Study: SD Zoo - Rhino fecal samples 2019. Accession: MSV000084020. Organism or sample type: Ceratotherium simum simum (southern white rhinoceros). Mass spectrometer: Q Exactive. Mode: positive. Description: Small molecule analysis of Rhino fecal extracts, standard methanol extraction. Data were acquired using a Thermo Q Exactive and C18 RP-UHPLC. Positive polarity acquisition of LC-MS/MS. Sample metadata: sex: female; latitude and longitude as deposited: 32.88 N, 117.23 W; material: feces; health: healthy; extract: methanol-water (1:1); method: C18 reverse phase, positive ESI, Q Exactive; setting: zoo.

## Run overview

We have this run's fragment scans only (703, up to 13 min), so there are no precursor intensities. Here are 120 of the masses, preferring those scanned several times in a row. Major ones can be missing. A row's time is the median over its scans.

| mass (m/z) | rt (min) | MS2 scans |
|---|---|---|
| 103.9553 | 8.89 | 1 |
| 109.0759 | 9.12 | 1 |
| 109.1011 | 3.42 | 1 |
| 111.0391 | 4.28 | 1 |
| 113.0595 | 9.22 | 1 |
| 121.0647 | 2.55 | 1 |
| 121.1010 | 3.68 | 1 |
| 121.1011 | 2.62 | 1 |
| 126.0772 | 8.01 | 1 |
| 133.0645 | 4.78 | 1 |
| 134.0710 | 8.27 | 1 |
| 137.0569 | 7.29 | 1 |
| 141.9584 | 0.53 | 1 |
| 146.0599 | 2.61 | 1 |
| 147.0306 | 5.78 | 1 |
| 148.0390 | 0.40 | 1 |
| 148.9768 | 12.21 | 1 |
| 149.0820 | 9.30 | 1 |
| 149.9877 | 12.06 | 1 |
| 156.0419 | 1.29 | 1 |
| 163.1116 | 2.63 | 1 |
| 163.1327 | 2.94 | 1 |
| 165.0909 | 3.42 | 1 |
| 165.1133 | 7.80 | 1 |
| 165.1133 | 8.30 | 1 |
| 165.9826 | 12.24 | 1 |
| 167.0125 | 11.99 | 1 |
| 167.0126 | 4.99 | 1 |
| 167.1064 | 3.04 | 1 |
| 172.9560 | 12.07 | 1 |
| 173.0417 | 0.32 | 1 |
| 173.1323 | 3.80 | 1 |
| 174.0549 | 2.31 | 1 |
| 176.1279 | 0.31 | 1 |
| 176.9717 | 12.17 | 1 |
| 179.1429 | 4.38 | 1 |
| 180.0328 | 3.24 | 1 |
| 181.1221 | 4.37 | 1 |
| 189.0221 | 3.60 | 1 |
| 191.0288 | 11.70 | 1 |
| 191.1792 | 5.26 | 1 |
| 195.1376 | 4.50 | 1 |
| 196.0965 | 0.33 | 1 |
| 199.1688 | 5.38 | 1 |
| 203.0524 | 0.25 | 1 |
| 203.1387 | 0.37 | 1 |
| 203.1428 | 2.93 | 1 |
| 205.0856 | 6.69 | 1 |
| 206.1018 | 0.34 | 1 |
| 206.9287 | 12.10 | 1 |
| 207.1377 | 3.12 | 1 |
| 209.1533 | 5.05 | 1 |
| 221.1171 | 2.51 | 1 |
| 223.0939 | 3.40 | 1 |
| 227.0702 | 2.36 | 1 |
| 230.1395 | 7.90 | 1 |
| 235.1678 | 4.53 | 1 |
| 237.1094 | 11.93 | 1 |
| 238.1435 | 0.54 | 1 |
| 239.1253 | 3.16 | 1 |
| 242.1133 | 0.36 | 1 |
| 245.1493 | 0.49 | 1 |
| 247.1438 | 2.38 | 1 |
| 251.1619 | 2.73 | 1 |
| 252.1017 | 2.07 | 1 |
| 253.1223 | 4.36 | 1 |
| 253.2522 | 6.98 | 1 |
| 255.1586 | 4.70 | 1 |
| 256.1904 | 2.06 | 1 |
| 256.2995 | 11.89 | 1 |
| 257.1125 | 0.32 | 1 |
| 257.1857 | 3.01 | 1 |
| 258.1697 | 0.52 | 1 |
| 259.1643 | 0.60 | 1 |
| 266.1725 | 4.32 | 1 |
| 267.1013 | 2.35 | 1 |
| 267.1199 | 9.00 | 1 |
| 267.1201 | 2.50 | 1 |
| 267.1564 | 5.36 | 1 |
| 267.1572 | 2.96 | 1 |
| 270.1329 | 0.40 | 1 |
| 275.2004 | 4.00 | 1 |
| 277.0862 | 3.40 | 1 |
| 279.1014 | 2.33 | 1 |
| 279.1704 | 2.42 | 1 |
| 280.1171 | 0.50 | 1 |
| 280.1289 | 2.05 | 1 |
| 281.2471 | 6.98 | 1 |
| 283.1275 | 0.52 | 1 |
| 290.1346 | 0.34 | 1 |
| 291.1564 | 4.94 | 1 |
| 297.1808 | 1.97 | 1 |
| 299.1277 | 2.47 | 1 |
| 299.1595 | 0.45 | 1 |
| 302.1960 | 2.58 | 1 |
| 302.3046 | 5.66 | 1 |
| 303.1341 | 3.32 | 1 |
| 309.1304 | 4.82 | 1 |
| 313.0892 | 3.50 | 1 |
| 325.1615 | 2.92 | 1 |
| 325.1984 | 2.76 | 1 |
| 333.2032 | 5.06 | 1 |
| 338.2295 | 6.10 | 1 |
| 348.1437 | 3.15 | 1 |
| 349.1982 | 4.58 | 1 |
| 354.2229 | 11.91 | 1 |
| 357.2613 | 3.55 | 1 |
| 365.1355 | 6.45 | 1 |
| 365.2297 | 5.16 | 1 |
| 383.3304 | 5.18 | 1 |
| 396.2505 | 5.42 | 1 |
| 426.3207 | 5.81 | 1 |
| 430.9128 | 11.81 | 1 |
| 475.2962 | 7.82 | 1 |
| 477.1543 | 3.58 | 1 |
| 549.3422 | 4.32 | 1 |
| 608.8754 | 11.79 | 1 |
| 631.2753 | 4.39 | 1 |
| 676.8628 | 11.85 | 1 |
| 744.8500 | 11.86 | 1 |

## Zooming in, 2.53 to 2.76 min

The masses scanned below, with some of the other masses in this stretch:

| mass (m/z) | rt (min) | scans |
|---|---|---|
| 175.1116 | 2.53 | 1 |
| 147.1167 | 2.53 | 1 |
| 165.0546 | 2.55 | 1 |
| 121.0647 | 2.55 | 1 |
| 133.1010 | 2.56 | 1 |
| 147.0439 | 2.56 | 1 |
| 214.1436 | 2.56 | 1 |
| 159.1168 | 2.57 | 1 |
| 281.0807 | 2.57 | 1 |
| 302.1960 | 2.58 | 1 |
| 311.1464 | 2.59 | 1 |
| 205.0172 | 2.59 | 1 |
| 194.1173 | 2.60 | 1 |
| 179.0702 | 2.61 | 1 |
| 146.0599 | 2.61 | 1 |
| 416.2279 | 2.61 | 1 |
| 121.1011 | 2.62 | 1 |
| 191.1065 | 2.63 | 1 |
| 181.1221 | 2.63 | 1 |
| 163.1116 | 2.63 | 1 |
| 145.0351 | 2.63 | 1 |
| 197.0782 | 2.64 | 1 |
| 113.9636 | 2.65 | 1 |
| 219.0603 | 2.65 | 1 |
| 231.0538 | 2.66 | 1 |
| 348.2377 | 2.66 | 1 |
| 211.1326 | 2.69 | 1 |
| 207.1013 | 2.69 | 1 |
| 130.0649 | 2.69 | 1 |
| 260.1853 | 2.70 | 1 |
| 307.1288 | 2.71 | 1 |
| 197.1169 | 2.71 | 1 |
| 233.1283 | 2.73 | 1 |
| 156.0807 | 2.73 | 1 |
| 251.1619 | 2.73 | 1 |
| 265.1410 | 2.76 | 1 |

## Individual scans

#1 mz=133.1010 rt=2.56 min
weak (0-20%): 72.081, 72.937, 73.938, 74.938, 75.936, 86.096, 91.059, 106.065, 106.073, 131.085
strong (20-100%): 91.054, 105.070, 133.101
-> Mass differences fit C2H4 to 105.070, C3H6 to 91.054. Low-mass fragments fit 131.085 C10H11+, 105.070 C8H9+, 91.054 C7H7+. No confident formula. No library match.

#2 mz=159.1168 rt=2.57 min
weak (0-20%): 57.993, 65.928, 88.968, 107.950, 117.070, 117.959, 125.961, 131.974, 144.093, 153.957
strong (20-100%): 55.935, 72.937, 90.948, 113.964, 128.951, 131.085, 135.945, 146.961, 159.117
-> The ion is C12H15+. A better scan would help confirm this. Much of the strong signal is not assigned to this ion.

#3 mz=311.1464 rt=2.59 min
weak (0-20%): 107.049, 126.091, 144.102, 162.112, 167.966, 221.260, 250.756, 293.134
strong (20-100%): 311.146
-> The ion is C14H24NaO6+. A better scan would help confirm this.

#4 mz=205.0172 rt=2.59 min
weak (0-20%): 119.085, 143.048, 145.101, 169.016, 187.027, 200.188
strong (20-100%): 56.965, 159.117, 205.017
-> Probably not a sample metabolite as such: calcium adduct ion, CaC9H9O3+. A better scan would help confirm this.

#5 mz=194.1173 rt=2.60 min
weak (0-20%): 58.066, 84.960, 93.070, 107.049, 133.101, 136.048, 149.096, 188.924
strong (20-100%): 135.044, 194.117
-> [M]+ of C11H16NO2; best candidate, uncertain: (4-carboxyphenyl)methyl-trimethylazanium, C[N+](C)(C)Cc1ccc(C(=O)O)cc1.
Chance of each structure for C11H16NO2 [M]+: (4-carboxyphenyl)methyl-trimethylazanium, C[N+](C)(C)Cc1ccc(C(=O)O)cc1, p=0.56 | (3-carboxyphenyl)methyl-trimethylazanium, C[N+](C)(C)Cc1cccc(C(=O)O)c1, p=0.06 | something else, p=0.38
Annotated peaks: m/z 58.066 C3H8N+ | m/z 107.049 C7H7O+ loss of C4H9NO | m/z 133.101 C10H13+ loss of CH3NO2 | m/z 135.044 C8H7O2+ loss of C3H9N | m/z 194.117 C11H16NO2+ precursor

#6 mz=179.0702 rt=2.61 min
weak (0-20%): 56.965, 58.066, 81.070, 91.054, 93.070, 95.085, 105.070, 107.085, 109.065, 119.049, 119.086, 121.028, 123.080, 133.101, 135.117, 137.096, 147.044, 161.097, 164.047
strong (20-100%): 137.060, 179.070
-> C10H11O3+; most likely C10H10O3 as [M+H]+. No structure assigned.
Annotated peaks: m/z 81.070 C6H9+ loss of C4H2O3 | m/z 91.054 C7H7+ loss of C3H4O3 | m/z 93.070 C7H9+ loss of C3H2O3 | m/z 95.085 C7H11+ loss of C3O3 | m/z 105.070 C8H9+ loss of C2H2O3 | m/z 107.085 C8H11+ loss of C2O3 | m/z 109.065 C7H9O+ loss of C3H2O2 | m/z 119.049 C8H7O+ loss of C2H4O2 | m/z 121.028 C7H5O2+ loss of C3H6O | m/z 123.080 C8H11O+ loss of C2O2 | m/z 137.060 C8H9O2+ loss of C2H2O | m/z 147.044 C9H7O2+ loss of CH4O | m/z 164.047 C9H8O3+• | m/z 179.070 C10H11O3+ precursor

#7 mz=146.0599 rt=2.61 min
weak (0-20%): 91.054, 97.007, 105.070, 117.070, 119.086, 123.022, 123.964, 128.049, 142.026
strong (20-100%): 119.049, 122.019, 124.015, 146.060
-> The ion is C9H8NO+.

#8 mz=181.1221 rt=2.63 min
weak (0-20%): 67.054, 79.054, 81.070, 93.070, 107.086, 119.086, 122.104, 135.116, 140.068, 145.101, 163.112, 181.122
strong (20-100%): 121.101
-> C11H17O2+; most likely C11H16O2 as [M+H]+. No structure assigned.
Annotated peaks: m/z 79.054 C6H7+ | m/z 81.070 C6H9+ | m/z 93.070 C7H9+ loss of C4H8O2 | m/z 107.086 C8H11+ loss of C3H6O2 | m/z 119.086 C9H11+ loss of C2H6O2 | m/z 121.101 C9H13+ loss of C2H4O2 | m/z 135.116 C10H15+ loss of CH2O2 | m/z 145.101 C11H13+ loss of 2 H2O | m/z 163.112 C11H15O+ loss of H2O | m/z 181.122 C11H17O2+ precursor

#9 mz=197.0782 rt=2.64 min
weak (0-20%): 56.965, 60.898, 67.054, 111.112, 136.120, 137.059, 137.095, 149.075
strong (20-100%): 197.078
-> Best ion formula, uncertain: C8H14NaO4+.

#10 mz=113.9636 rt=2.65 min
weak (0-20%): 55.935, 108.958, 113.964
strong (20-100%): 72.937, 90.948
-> Probably not a sample metabolite as such: iron adduct ion, FeC2H4NO+.

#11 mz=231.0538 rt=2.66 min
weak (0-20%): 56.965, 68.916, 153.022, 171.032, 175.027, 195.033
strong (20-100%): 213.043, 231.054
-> Reads as metal adduct ion.

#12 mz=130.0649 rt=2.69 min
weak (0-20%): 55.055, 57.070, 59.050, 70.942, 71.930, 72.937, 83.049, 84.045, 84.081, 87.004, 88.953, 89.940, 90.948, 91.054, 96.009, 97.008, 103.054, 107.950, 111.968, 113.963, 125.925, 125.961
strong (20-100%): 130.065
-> Best ion formula, uncertain: C9H8N+. May be an in-source fragment.

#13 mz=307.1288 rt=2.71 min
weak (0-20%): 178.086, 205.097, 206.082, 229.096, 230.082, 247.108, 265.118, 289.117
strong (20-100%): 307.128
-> C15H19N2O5+; most likely C15H18N2O5 as [M+H]+. No structure assigned.
Annotated peaks: m/z 178.086 C10H12NO2+ | m/z 205.097 C11H13N2O2+ | m/z 206.082 C11H12NO3+ | m/z 229.096 C13H13N2O2+ loss of C2H6O3 | m/z 230.082 C13H12NO3+ loss of C2H7NO2 | m/z 247.108 C13H15N2O3+ loss of C2H4O2 | m/z 265.118 C13H17N2O4+ loss of C2H2O | m/z 289.117 C15H17N2O4+ loss of H2O | m/z 307.128 C15H19N2O5+ precursor

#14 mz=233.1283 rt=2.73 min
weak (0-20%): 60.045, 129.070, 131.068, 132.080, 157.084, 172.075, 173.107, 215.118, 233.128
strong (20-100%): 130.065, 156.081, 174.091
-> [M+H]+ of C13H16N2O2; best candidate, uncertain: N-acetyl-l-tryptophanol, CC(=O)NC(CO)Cc1c[nH]c2ccccc12.
Chance of each structure for C13H16N2O2 [M+H]+: N-acetyl-l-tryptophanol, CC(=O)NC(CO)Cc1c[nH]c2ccccc12, p=0.62 | something else, p=0.38
Annotated peaks: m/z 129.070 C10H9+ | m/z 130.065 C9H8N+ | m/z 156.081 C11H10N+ loss of C2H7NO2 | m/z 174.091 C11H12NO+ loss of C2H5NO | m/z 215.118 C13H15N2O+ loss of H2O | m/z 233.128 C13H17N2O2+ precursor

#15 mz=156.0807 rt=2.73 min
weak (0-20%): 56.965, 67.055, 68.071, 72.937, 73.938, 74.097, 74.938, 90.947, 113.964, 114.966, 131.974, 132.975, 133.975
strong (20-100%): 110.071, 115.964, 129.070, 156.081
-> Best ion formula, uncertain: C11H10N+. May be an in-source fragment.

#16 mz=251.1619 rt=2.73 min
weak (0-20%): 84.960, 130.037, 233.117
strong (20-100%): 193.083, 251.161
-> C13H24NaO3+; most likely C13H24O3 as [M+Na]+. No structure assigned. A better scan would help confirm this.
Chance of each structure for C13H24O3 [M+Na]+: menthyl lactate, CC1CCC(C(C)C)C(OC(=O)C(C)O)C1, p=0.24 | something else, p=0.76
Annotated peaks: m/z 193.083 C9H14NaO3+ loss of C4H10 | m/z 251.161 C13H24NaO3+ precursor

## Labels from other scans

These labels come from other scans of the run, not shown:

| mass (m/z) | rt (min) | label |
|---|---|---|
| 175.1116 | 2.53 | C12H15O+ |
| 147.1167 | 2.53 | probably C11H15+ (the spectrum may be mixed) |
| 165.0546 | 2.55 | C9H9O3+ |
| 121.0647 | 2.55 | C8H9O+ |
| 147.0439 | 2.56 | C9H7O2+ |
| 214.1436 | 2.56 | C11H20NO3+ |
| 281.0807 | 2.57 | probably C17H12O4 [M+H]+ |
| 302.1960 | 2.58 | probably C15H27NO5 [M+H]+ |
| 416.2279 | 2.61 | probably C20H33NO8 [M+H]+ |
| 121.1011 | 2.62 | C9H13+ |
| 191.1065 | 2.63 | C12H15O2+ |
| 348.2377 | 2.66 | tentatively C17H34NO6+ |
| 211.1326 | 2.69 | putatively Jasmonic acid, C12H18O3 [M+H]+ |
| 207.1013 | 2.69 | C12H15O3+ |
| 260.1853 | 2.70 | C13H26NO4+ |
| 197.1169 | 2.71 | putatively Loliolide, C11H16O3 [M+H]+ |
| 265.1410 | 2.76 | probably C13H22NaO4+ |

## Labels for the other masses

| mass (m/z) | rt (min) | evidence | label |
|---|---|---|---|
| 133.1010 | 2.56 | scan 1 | unlabelled |
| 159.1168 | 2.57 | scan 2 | probably C12H15+ (the spectrum may be mixed) |
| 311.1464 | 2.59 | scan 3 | probably C14H24NaO6+ |
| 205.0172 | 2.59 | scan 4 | probably a calcium adduct ion |
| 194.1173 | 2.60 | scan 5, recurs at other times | tentatively (4-carboxyphenyl)methyl-trimethylazanium, C11H16NO2 [M]+, usually a lab contaminant (perhaps background, or a peak's tail) |
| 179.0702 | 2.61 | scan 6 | probably C10H10O3 [M+H]+ |
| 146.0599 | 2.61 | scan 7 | probably C9H8NO+ |
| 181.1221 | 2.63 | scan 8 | probably C11H16O2 [M+H]+ |
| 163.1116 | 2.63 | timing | probably [M+H-H2O]+ of the molecule that gives 181.1221 (C11H16O2) |
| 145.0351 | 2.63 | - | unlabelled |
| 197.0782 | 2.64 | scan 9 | tentatively C8H14NaO4+ |
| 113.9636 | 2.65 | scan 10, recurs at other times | probably an iron adduct ion (perhaps background, or a peak's tail) |
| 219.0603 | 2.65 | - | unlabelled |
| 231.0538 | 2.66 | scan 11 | probably a metal adduct ion |
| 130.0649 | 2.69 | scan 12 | tentatively C9H8N+ |
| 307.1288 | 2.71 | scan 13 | probably C15H18N2O5 [M+H]+ |
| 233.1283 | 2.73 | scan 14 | tentatively N-acetyl-l-tryptophanol, C13H16N2O2 [M+H]+ |
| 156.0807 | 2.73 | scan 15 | tentatively C11H10N+ |
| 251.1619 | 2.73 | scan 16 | probably C13H24O3 [M+Na]+ |

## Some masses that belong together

- At 2.63 min, 2 masses probably come from one molecule, C11H16O2: 181.1221 [M+H]+ and 163.1116 [M+H-H2O]+.